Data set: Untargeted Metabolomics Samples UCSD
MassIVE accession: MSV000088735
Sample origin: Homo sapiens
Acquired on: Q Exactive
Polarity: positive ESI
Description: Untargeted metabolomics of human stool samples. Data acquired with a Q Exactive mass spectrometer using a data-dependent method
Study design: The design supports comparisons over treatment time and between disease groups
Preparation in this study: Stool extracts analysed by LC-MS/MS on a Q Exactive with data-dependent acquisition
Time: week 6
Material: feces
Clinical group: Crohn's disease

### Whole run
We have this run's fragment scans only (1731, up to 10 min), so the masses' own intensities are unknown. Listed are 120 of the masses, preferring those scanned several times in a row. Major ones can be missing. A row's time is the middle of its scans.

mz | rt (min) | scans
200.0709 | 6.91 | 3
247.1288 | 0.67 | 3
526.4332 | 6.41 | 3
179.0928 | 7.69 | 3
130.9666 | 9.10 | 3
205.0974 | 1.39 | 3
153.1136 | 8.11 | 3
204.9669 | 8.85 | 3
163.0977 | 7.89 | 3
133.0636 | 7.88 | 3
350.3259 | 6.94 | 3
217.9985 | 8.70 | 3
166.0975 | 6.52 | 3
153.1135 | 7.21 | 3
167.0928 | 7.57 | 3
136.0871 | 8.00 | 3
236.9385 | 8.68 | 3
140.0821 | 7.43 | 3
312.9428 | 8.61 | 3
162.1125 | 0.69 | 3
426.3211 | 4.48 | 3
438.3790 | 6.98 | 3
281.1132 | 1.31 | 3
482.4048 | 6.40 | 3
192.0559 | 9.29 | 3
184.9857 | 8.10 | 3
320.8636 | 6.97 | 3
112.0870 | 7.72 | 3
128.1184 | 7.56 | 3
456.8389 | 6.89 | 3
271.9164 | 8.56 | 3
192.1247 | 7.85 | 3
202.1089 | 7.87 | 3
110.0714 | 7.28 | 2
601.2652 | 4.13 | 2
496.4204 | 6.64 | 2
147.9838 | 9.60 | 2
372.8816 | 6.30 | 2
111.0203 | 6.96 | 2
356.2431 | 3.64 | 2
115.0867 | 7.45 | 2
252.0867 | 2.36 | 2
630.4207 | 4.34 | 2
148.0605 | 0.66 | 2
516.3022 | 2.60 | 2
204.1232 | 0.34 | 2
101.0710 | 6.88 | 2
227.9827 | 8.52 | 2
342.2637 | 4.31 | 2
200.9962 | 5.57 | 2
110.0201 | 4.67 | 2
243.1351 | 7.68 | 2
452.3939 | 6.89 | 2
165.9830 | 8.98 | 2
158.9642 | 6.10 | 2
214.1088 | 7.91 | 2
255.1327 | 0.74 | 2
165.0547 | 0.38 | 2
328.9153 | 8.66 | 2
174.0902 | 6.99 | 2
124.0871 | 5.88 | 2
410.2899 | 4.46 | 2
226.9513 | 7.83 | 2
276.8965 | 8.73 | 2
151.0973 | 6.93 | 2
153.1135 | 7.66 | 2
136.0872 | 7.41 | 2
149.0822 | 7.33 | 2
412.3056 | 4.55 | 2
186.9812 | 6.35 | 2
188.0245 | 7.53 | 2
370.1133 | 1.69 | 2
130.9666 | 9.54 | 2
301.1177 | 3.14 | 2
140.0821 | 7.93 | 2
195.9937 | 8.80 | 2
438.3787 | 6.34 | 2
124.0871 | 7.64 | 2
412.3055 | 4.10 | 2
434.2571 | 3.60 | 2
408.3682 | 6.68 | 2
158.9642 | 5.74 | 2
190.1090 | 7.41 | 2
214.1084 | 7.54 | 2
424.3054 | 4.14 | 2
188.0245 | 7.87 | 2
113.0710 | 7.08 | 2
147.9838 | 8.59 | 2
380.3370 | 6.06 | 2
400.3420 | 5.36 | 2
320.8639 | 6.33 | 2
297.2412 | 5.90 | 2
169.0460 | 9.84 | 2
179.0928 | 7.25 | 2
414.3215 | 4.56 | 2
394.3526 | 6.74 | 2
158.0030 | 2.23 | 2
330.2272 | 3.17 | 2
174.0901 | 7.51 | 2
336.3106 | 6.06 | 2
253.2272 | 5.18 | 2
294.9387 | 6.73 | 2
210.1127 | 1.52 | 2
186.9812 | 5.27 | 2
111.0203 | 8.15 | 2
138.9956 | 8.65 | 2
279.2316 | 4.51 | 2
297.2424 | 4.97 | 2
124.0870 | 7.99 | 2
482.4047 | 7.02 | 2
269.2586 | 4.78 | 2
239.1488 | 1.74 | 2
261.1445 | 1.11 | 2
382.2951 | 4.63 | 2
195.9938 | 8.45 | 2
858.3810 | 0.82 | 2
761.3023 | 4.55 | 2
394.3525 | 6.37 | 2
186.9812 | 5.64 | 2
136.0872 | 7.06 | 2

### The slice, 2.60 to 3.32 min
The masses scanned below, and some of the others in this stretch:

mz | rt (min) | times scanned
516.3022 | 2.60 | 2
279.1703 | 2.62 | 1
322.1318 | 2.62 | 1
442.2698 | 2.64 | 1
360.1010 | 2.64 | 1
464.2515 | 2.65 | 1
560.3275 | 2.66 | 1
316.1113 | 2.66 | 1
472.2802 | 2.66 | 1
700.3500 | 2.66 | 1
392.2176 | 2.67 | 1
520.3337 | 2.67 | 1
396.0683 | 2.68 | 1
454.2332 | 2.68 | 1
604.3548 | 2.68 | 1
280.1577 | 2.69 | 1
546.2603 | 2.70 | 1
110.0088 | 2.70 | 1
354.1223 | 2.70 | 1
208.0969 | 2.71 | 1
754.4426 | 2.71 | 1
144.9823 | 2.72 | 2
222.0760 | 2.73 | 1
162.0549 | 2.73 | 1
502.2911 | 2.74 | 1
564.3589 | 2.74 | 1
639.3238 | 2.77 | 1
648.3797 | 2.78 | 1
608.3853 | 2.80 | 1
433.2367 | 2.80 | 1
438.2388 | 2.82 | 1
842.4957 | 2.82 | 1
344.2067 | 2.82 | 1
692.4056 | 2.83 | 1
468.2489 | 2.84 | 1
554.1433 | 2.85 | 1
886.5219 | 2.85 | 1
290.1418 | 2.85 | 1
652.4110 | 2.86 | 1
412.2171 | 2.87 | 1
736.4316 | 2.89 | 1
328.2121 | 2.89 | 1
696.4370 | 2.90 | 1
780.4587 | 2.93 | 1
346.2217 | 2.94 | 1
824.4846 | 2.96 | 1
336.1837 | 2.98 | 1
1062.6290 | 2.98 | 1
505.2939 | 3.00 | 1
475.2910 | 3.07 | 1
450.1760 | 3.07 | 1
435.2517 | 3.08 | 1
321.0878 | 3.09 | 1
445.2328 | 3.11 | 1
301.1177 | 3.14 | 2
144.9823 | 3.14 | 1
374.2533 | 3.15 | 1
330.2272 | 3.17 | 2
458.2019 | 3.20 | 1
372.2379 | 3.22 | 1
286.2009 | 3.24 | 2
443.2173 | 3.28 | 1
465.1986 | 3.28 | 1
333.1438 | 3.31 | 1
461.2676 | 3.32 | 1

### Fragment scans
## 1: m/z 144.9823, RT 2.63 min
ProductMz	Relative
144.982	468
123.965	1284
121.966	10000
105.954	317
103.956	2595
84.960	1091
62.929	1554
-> Likely inorganic or metal-containing ion.

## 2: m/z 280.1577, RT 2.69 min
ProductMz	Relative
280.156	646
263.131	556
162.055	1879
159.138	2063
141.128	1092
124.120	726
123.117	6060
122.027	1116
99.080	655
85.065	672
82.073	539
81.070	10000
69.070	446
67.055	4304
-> Composition C12H26NO4S+; not identified further. Likely class: Carboxylic acids and derivatives.
Assigned peaks: 67.055: C5H7+; 69.070: C5H9+; 81.070: C6H9+; 85.065: C5H9O+; 99.080: C6H11O+; 122.027: C3H8NO2S+; 123.117: C9H15+; 141.128: C9H17O+; 159.138: C9H19O2+; 263.131: C12H23O4S+ loss of NH3; 280.156: C12H26NO4S+ (precursor)

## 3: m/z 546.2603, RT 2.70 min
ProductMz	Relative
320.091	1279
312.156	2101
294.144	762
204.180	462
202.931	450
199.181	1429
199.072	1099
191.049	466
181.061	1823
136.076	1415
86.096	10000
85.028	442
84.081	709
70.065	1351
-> Formula candidates: C26H41N3NaO6S+ 0.16. Low-mass fragments fit 136.076 C8H10NO+, 86.096 C5H12N+, 84.081 C5H10N+, 70.065 C4H8N+.

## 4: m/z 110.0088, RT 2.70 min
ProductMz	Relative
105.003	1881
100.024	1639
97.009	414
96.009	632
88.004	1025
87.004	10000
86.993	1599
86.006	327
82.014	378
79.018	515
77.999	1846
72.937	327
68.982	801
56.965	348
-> Probably not a sample metabolite as such: magnesium adduct ion, MgC3H4NO2+.

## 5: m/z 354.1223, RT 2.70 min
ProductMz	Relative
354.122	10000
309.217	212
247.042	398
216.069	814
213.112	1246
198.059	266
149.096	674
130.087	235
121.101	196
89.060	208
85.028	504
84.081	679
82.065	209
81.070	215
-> Likely formula C17H18FN3O3 ([M+Na]+, ion C17H18FN3NaO3+). Likely class: Quinolines and derivatives. Another ion of the same compound would help confirm this.
Assigned peaks: 81.070: C6H9+; 82.065: C5H8N+; 84.081: C5H10N+; 85.028: C4H5O2+; 121.101: C9H13+; 130.087: C6H12NO2+; 149.096: C10H13O+; 198.059: C12H7FN2+•; 213.112: C12H16NNaO+•; 354.122: C17H18FN3NaO3+ (precursor)

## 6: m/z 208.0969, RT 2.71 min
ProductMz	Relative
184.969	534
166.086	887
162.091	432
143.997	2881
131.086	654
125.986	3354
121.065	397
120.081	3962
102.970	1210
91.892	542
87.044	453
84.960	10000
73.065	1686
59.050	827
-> Likely N-acetylphenylalanine, CC(=O)NC(Cc1ccccc1)C(=O)O (C11H13NO3, [M+H]+). Much of the strong signal is not assigned to this ion.

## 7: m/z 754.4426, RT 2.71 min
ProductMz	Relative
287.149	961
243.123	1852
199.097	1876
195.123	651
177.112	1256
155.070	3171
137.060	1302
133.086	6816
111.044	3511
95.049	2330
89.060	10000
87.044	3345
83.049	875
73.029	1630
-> Ion formula probably C32H68NO18+. Another ion of the same compound would help confirm this.
Assigned peaks: 73.029: C3H5O2+; 83.049: C5H7O+; 87.044: C4H7O2+; 89.060: C4H9O2+; 95.049: C6H7O+; 111.044: C6H7O2+; 133.086: C6H13O3+; 137.060: C8H9O2+; 155.070: C8H11O3+; 177.112: C8H17O4+; 195.123: C8H19O5+; 199.097: C10H15O4+; 243.123: C12H19O5+; 287.149: C14H23O6+

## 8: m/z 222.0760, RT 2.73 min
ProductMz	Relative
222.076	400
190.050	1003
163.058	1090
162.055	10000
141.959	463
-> Likely formula C11H11NO4 ([M+H]+, ion C11H12NO4+).
Assigned peaks: 162.055: C9H8NO2+ loss of C2H4O2; 190.050: C10H8NO3+ loss of CH4O; 222.076: C11H12NO4+ (precursor)
Chance of each structure for C11H11NO4 [M+H]+: Methyl 5-hydroxyoxindole-3-acetate, COC(=O)CC1C(=O)Nc2ccc(O)cc21, p=0.12; not listed, p=0.88

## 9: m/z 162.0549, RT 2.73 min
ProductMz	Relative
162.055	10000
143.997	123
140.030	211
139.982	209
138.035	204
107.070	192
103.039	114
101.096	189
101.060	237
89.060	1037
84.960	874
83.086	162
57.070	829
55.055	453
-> Composition C9H8NO2+; not identified further. A better scan would help confirm this.

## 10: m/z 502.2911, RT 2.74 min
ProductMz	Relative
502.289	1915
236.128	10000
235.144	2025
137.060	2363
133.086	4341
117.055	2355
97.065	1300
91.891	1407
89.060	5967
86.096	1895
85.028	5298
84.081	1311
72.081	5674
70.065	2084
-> Ion formula probably C27H40N3O6+.
Assigned peaks: 70.065: C4H8N+; 72.081: C4H10N+; 84.081: C5H10N+; 85.028: C4H5O2+; 86.096: C5H12N+; 97.065: C6H9O+; 117.055: C5H9O3+; 137.060: C8H9O2+; 235.144: C13H19N2O2+; 236.128: C13H18NO3+; 502.289: C27H40N3O6+ (precursor)

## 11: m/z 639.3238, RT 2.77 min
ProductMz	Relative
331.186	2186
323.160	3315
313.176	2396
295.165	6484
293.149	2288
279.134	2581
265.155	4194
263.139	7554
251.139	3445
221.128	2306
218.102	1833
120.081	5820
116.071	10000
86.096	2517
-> Likely formula C30H46N4O11 ([M+H]+, ion C30H47N4O11+). Likely class: Carboxylic acids and derivatives.
Assigned peaks: 86.096: C5H12N+; 116.071: C5H10NO2+; 120.081: C8H10N+; 218.102: C9H16NO5+; 221.128: C12H17N2O2+; 251.139: C13H19N2O3+; 263.139: C14H19N2O3+; 265.155: C14H21N2O3+; 279.134: C14H19N2O4+; 293.149: C15H21N2O4+; 295.165: C15H23N2O4+; 313.176: C15H25N2O5+; 323.160: C16H23N2O5+; 331.186: C15H27N2O6+
Chance of each structure for C30H46N4O11 [M+H]+: CC(C)CC(NC(=O)C(NCC(=O)C(O)C(O)C(O)CO)C(C)O)C(=O)NC(Cc1ccccc1)C(=O)N1CCCC1C(=O)O (in silico), p=0.18; not listed, p=0.82

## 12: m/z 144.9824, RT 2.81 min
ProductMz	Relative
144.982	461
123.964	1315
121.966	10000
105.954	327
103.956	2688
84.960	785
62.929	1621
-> Likely inorganic or metal-containing ion.

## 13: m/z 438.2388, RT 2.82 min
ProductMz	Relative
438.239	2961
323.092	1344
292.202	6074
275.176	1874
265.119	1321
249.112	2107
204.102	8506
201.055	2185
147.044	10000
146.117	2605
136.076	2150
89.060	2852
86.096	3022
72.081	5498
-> [M+H]+ of C25H31N3O4; probably Dicoumaroyl Spermidine, O=C(C=Cc1ccc(O)cc1)NCCCCNCCCNC(=O)C=Cc1ccc(O)cc1 or a near isomer.
Assigned peaks: 72.081: C4H10N+; 86.096: C5H12N+; 136.076: C8H10NO+; 146.117: C7H16NO2+; 147.044: C9H7O2+; 201.055: C12H9O3+; 204.102: C12H14NO2+; 249.112: C14H17O4+; 265.119: C13H17N2O4+; 275.176: C16H23N2O2+; 292.202: C16H26N3O2+; 438.239: C25H32N3O4+ (precursor)
Chance of each structure for C25H31N3O4 [M+H]+: Dicoumaroyl Spermidine, O=C(C=Cc1ccc(O)cc1)NCCCCNCCCNC(=O)C=Cc1ccc(O)cc1, p=0.40; O=C1CC(c2ccc(O)cc2)NCCCN(C(=O)C=Cc2ccc(O)cc2)CCCCN1, p=0.10; not listed, p=0.50

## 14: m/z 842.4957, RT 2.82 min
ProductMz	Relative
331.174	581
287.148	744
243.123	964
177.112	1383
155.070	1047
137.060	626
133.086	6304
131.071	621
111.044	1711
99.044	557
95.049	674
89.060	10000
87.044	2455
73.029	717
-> Low-mass fragments fit 155.070 C8H11O3+, 137.060 C8H9O2+, 133.086 C6H13O3+, 131.071 C6H11O3+, 111.044 C6H7O2+, 99.044 C5H7O2+, 95.049 C6H7O+, 89.060 C4H9O2+, 87.044 C4H7O2+, 73.029 C3H5O2+.

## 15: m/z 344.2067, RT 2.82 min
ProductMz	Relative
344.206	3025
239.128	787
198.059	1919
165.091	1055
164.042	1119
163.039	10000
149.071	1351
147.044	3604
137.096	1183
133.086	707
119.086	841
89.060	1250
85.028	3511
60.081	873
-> Ion formula probably C17H30NO6+.
Assigned peaks: 60.081: C3H10N+; 85.028: C4H5O2+; 89.060: C4H9O2+; 119.086: C9H11+; 133.086: C6H13O3+; 137.096: C9H13O+; 147.044: C9H7O2+; 163.039: C9H7O3+; 165.091: C10H13O2+; 239.128: C13H19O4+; 344.206: C17H30NO6+ (precursor)

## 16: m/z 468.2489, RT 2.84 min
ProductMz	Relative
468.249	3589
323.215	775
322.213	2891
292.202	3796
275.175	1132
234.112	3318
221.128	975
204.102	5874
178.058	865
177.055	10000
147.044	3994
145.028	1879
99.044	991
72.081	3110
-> Tentatively COc1cc(C=CC(=O)NCCCCNCCCNC(=O)C=Cc2ccc(O)cc2)ccc1O or a related isomer (C26H33N3O5, [M+H]+).
Assigned peaks: 72.081: C4H10N+; 99.044: C5H7O2+; 145.028: C9H5O2+; 147.044: C9H7O2+; 177.055: C10H9O3+; 204.102: C12H14NO2+; 221.128: C12H17N2O2+; 234.112: C13H16NO3+; 275.175: C16H23N2O2+; 292.202: C16H26N3O2+; 322.213: C17H28N3O3+; 468.249: C26H34N3O5+ (precursor)
Chance of each structure for C26H33N3O5 [M+H]+: COc1cc(C=CC(=O)NCCCCNCCCNC(=O)C=Cc2ccc(O)cc2)ccc1O, p=0.04; COc1cc(C=CC(=O)NCCCN(CCCCN)C(=O)C=Cc2ccc(O)cc2)ccc1O, p=0.04; COc1cc(C=CC(=O)NCCCNCCCCNC(=O)C=Cc2ccc(O)cc2)ccc1O, p=0.03; COc1cc(C=CC(=O)N(CCCCN)CCCNC(=O)C=Cc2ccc(O)cc2)ccc1O, p=0.03; not listed, p=0.86

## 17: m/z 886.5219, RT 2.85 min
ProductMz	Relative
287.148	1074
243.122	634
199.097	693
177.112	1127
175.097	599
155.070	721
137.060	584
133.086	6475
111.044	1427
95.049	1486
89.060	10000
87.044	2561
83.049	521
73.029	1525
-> Low-mass fragments fit 155.070 C8H11O3+, 137.060 C8H9O2+, 133.086 C6H13O3+, 111.044 C6H7O2+, 95.049 C6H7O+, 89.060 C4H9O2+, 87.044 C4H7O2+, 83.049 C5H7O+, 73.029 C3H5O2+.

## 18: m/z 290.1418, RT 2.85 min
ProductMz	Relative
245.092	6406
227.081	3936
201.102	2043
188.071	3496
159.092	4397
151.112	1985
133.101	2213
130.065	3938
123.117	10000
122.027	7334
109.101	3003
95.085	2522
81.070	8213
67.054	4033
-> Formula candidates: C13H24NO4S+ 0.19. Low-mass fragments fit 159.092 C10H11N2+, 151.112 C10H15O+, 133.101 C10H13+, 130.065 C9H8N+, 123.117 C9H15+, 109.101 C8H13+, 95.085 C7H11+, 81.070 C6H9+, 67.054 C5H7+.

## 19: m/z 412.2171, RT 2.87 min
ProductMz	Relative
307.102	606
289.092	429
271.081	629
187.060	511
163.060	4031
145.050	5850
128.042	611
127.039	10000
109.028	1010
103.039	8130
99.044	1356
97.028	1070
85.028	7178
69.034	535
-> Likely formula C17H30O10 ([M+NH4]+, ion C17H34NO10+). Likely class: Saccharolipids.
Assigned peaks: 69.034: C4H5O+; 85.028: C4H5O2+; 97.028: C5H5O2+; 99.044: C5H7O2+; 103.039: C4H7O3+; 109.028: C6H5O2+; 127.039: C6H7O3+; 145.050: C6H9O4+; 163.060: C6H11O5+; 187.060: C8H11O5+
Chance of each structure for C17H30O10 [M+NH4]+: CCCC(C)OC1OC(COC(=O)CC(C)(O)CC(=O)O)C(O)C(O)C1O, p=0.24; CC(C)CCOC1OC(COC(=O)CC(C)(O)CC(=O)O)C(O)C(O)C1O (in silico), p=0.03; not listed, p=0.73

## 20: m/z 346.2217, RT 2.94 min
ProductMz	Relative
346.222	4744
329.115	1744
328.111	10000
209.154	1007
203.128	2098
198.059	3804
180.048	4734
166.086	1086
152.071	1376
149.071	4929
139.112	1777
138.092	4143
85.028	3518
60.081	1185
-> Composition C17H32NO6+; not identified further. A better scan would help confirm this.

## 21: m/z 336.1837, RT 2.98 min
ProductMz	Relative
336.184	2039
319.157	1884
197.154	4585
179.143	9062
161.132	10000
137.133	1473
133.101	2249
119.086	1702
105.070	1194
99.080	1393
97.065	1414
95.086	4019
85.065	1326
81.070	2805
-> Likely formula C15H29NO5S ([M+H]+, ion C15H30NO5S+).
Assigned peaks: 81.070: C6H9+; 85.065: C5H9O+; 95.086: C7H11+; 97.065: C6H9O+; 99.080: C6H11O+; 105.070: C8H9+; 119.086: C9H11+; 133.101: C10H13+; 137.133: C10H17+; 161.132: C12H17+; 179.143: C12H19O+; 197.154: C12H21O2+; 319.157: C15H27O5S+ loss of NH3; 336.184: C15H30NO5S+ (precursor)

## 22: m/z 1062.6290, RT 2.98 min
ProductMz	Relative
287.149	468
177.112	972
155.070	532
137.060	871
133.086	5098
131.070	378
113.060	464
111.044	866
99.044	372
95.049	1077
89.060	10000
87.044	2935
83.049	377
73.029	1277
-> Low-mass fragments fit 155.070 C8H11O3+, 137.060 C8H9O2+, 133.086 C6H13O3+, 111.044 C6H7O2+, 95.049 C6H7O+, 89.060 C4H9O2+, 87.044 C4H7O2+, 73.029 C3H5O2+.

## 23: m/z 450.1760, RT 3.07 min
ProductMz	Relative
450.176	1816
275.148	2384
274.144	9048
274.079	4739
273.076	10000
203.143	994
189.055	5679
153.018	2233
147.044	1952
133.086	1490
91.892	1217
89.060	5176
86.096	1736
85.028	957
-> Ion formula probably C22H28NO9+.
Assigned peaks: 85.028: C4H5O2+; 86.096: C5H12N+; 89.060: C4H9O2+; 133.086: C6H13O3+; 147.044: C9H7O2+; 153.018: C7H5O4+; 189.055: C11H9O3+; 203.143: C14H19O+; 273.076: C15H13O5+; 274.144: C16H20NO3+; 450.176: C22H28NO9+ (precursor)

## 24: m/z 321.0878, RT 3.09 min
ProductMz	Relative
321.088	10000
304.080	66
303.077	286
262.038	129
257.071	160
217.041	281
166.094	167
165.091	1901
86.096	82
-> Ion formula probably C13H18N2NaO4S+.
Assigned peaks: 86.096: C5H12N+; 165.091: C10H13O2+; 217.041: C9H10N2NaOS+; 257.071: C12H14N2NaOS+ loss of CH2O2 + H2O; 303.077: C13H16N2NaO3S+ loss of H2O; 321.088: C13H18N2NaO4S+ (precursor)

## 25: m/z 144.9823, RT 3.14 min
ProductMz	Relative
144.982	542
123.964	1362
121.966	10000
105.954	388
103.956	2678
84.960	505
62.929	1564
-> Likely inorganic or metal-containing ion.

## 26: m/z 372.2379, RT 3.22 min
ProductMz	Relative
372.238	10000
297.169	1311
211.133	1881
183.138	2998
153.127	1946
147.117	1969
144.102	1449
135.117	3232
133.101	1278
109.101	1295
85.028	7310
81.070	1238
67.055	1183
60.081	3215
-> Fragments are those of a acylcarnitine. Mass fits CAR 12:2;O2, C19H33NO6, as [M+H]+.
Assigned peaks: 60.081: C3H10N+; 67.055: C5H7+; 81.070: C6H9+; 85.028: C4H5O2+; 109.101: C8H13+; 133.101: C10H13+; 135.117: C10H15+; 144.102: C7H14NO2+; 147.117: C11H15+; 153.127: C10H17O+; 183.138: C11H19O2+; 211.133: C12H19O3+; 297.169: C16H25O5+ loss of C3H9NO; 372.238: C19H34NO6+ (precursor)

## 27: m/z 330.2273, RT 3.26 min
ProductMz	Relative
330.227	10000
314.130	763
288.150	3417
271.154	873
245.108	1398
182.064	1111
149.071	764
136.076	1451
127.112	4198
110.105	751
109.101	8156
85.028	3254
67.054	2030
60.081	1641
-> A weak lead: CAR 10:1;O, C17H31NO5, [M+H]+. A better scan would help confirm this.
Assigned peaks: 60.081: C3H10N+; 67.054: C5H7+; 85.028: C4H5O2+; 109.101: C8H13+; 127.112: C8H15O+; 136.076: C8H10NO+; 271.154: C14H23O5+ loss of C3H9N; 330.227: C17H32NO5+ (precursor)

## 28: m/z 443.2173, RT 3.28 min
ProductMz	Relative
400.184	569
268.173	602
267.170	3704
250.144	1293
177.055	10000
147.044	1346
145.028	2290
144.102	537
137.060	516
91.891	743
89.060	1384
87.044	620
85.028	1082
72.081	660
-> Composition C24H31N2O6+; not identified further. Likely class: Cinnamic acids and derivatives.
Assigned peaks: 72.081: C4H10N+; 85.028: C4H5O2+; 87.044: C4H7O2+; 137.060: C8H9O2+; 144.102: C7H14NO2+; 145.028: C9H5O2+; 147.044: C9H7O2+; 177.055: C10H9O3+; 250.144: C14H20NO3+; 267.170: C14H23N2O3+

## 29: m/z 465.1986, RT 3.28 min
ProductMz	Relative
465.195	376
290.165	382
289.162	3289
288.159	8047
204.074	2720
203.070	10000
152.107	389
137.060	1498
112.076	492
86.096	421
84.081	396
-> Likely formula C24H30N2O6 ([M+Na]+, ion C24H30N2NaO6+). Likely class: Cinnamic acids and derivatives. Another ion of the same compound would help confirm this.
Assigned peaks: 86.096: C5H12N+; 112.076: C6H10NO+; 137.060: C8H9O2+; 203.070: C12H11O3+; 288.159: C17H22NO3+; 465.195: C24H30N2NaO6+ (precursor)

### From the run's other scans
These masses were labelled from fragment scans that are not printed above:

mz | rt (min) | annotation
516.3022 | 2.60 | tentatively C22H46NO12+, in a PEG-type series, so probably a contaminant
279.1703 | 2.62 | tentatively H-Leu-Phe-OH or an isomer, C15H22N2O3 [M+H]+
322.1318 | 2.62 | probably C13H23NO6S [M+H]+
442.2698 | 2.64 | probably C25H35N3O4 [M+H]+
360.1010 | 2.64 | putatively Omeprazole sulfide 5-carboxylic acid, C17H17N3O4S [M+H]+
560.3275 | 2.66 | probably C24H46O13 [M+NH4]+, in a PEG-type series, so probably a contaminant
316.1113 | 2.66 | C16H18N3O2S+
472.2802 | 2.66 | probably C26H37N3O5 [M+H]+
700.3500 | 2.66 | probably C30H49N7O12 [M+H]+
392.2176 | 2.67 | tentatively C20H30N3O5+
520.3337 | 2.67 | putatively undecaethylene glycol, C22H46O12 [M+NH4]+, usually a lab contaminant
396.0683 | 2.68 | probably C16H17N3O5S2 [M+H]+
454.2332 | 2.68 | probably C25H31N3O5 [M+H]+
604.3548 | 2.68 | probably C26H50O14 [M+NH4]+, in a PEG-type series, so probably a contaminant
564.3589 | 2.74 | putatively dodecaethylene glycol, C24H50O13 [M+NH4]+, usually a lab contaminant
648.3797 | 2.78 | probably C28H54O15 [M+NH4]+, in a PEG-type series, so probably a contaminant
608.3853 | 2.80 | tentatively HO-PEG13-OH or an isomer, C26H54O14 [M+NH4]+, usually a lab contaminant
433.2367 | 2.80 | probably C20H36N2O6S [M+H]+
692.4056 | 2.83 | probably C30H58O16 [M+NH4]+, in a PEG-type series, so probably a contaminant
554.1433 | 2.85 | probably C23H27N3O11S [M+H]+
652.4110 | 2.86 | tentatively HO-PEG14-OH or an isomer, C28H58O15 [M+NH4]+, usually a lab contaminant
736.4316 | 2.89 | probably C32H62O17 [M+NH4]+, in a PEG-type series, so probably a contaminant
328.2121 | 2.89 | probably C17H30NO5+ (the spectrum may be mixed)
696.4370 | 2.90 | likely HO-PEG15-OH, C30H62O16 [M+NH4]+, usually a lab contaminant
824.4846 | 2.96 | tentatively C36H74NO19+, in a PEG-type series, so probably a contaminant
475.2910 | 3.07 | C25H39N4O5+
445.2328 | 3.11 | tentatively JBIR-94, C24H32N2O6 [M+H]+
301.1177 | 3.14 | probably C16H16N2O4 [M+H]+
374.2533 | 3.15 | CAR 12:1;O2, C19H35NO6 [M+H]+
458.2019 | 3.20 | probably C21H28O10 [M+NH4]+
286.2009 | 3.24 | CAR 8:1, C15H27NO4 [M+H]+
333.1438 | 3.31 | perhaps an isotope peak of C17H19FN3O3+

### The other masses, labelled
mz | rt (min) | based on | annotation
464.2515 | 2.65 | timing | probably [M+Na]+ of the molecule that gives 442.2698 (C25H35N3O4)
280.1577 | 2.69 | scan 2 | C12H26NO4S+
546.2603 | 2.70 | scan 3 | unlabelled
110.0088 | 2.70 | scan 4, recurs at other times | probably a magnesium adduct ion (perhaps background, or a peak's tail)
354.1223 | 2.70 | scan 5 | probably C17H18FN3O3 [M+Na]+
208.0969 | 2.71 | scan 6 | likely N-acetylphenylalanine, C11H13NO3 [M+H]+ (the spectrum may be mixed)
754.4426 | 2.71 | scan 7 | tentatively C32H68NO18+
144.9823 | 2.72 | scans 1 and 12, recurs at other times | probably an inorganic or metal-containing ion (perhaps background, or a peak's tail)
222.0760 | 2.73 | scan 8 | probably C11H11NO4 [M+H]+
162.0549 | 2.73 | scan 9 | probably C9H8NO2+
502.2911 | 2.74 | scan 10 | tentatively C27H40N3O6+
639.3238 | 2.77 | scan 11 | probably C30H46N4O11 [M+H]+
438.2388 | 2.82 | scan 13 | likely Dicoumaroyl Spermidine or an isomer, C25H31N3O4 [M+H]+
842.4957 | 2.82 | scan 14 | unlabelled
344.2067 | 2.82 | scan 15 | tentatively C17H30NO6+
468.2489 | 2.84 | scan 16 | tentatively COc1cc(C=CC(=O)NCCCCNCCCNC(=O)C=Cc2ccc(O)cc2)ccc1O or an isomer, C26H33N3O5 [M+H]+
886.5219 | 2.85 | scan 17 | unlabelled
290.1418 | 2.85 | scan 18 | unlabelled
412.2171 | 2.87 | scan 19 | probably C17H30O10 [M+NH4]+
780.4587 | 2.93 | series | probably a PEG-type polymer or detergent, one of a series with steps of C2H4O
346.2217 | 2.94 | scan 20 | probably C17H32NO6+
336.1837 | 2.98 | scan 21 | probably C15H29NO5S [M+H]+
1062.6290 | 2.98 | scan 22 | unlabelled
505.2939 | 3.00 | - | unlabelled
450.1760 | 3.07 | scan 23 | tentatively C22H28NO9+
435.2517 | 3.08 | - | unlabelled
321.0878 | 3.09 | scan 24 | tentatively C13H18N2NaO4S+
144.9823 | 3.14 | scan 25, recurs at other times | probably an inorganic or metal-containing ion (perhaps background, or a peak's tail)
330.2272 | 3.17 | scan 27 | tentatively CAR 10:1;O, C17H31NO5 [M+H]+
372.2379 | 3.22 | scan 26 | CAR 12:2;O2, C19H33NO6 [M+H]+
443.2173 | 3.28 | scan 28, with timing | probably [M+H]+ of the molecule that gives 465.1986 (C24H30N2O6)
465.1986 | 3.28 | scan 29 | probably C24H30N2O6 [M+Na]+
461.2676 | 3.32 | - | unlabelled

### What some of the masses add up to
- At 2.64 min, 2 masses probably come from one molecule, C25H35N3O4: 442.2698 [M+H]+ and 464.2515 [M+Na]+.
- At 3.28 min, 2 masses probably come from one molecule, C24H30N2O6: 465.1986 [M+Na]+ and 443.2173 [M+H]+.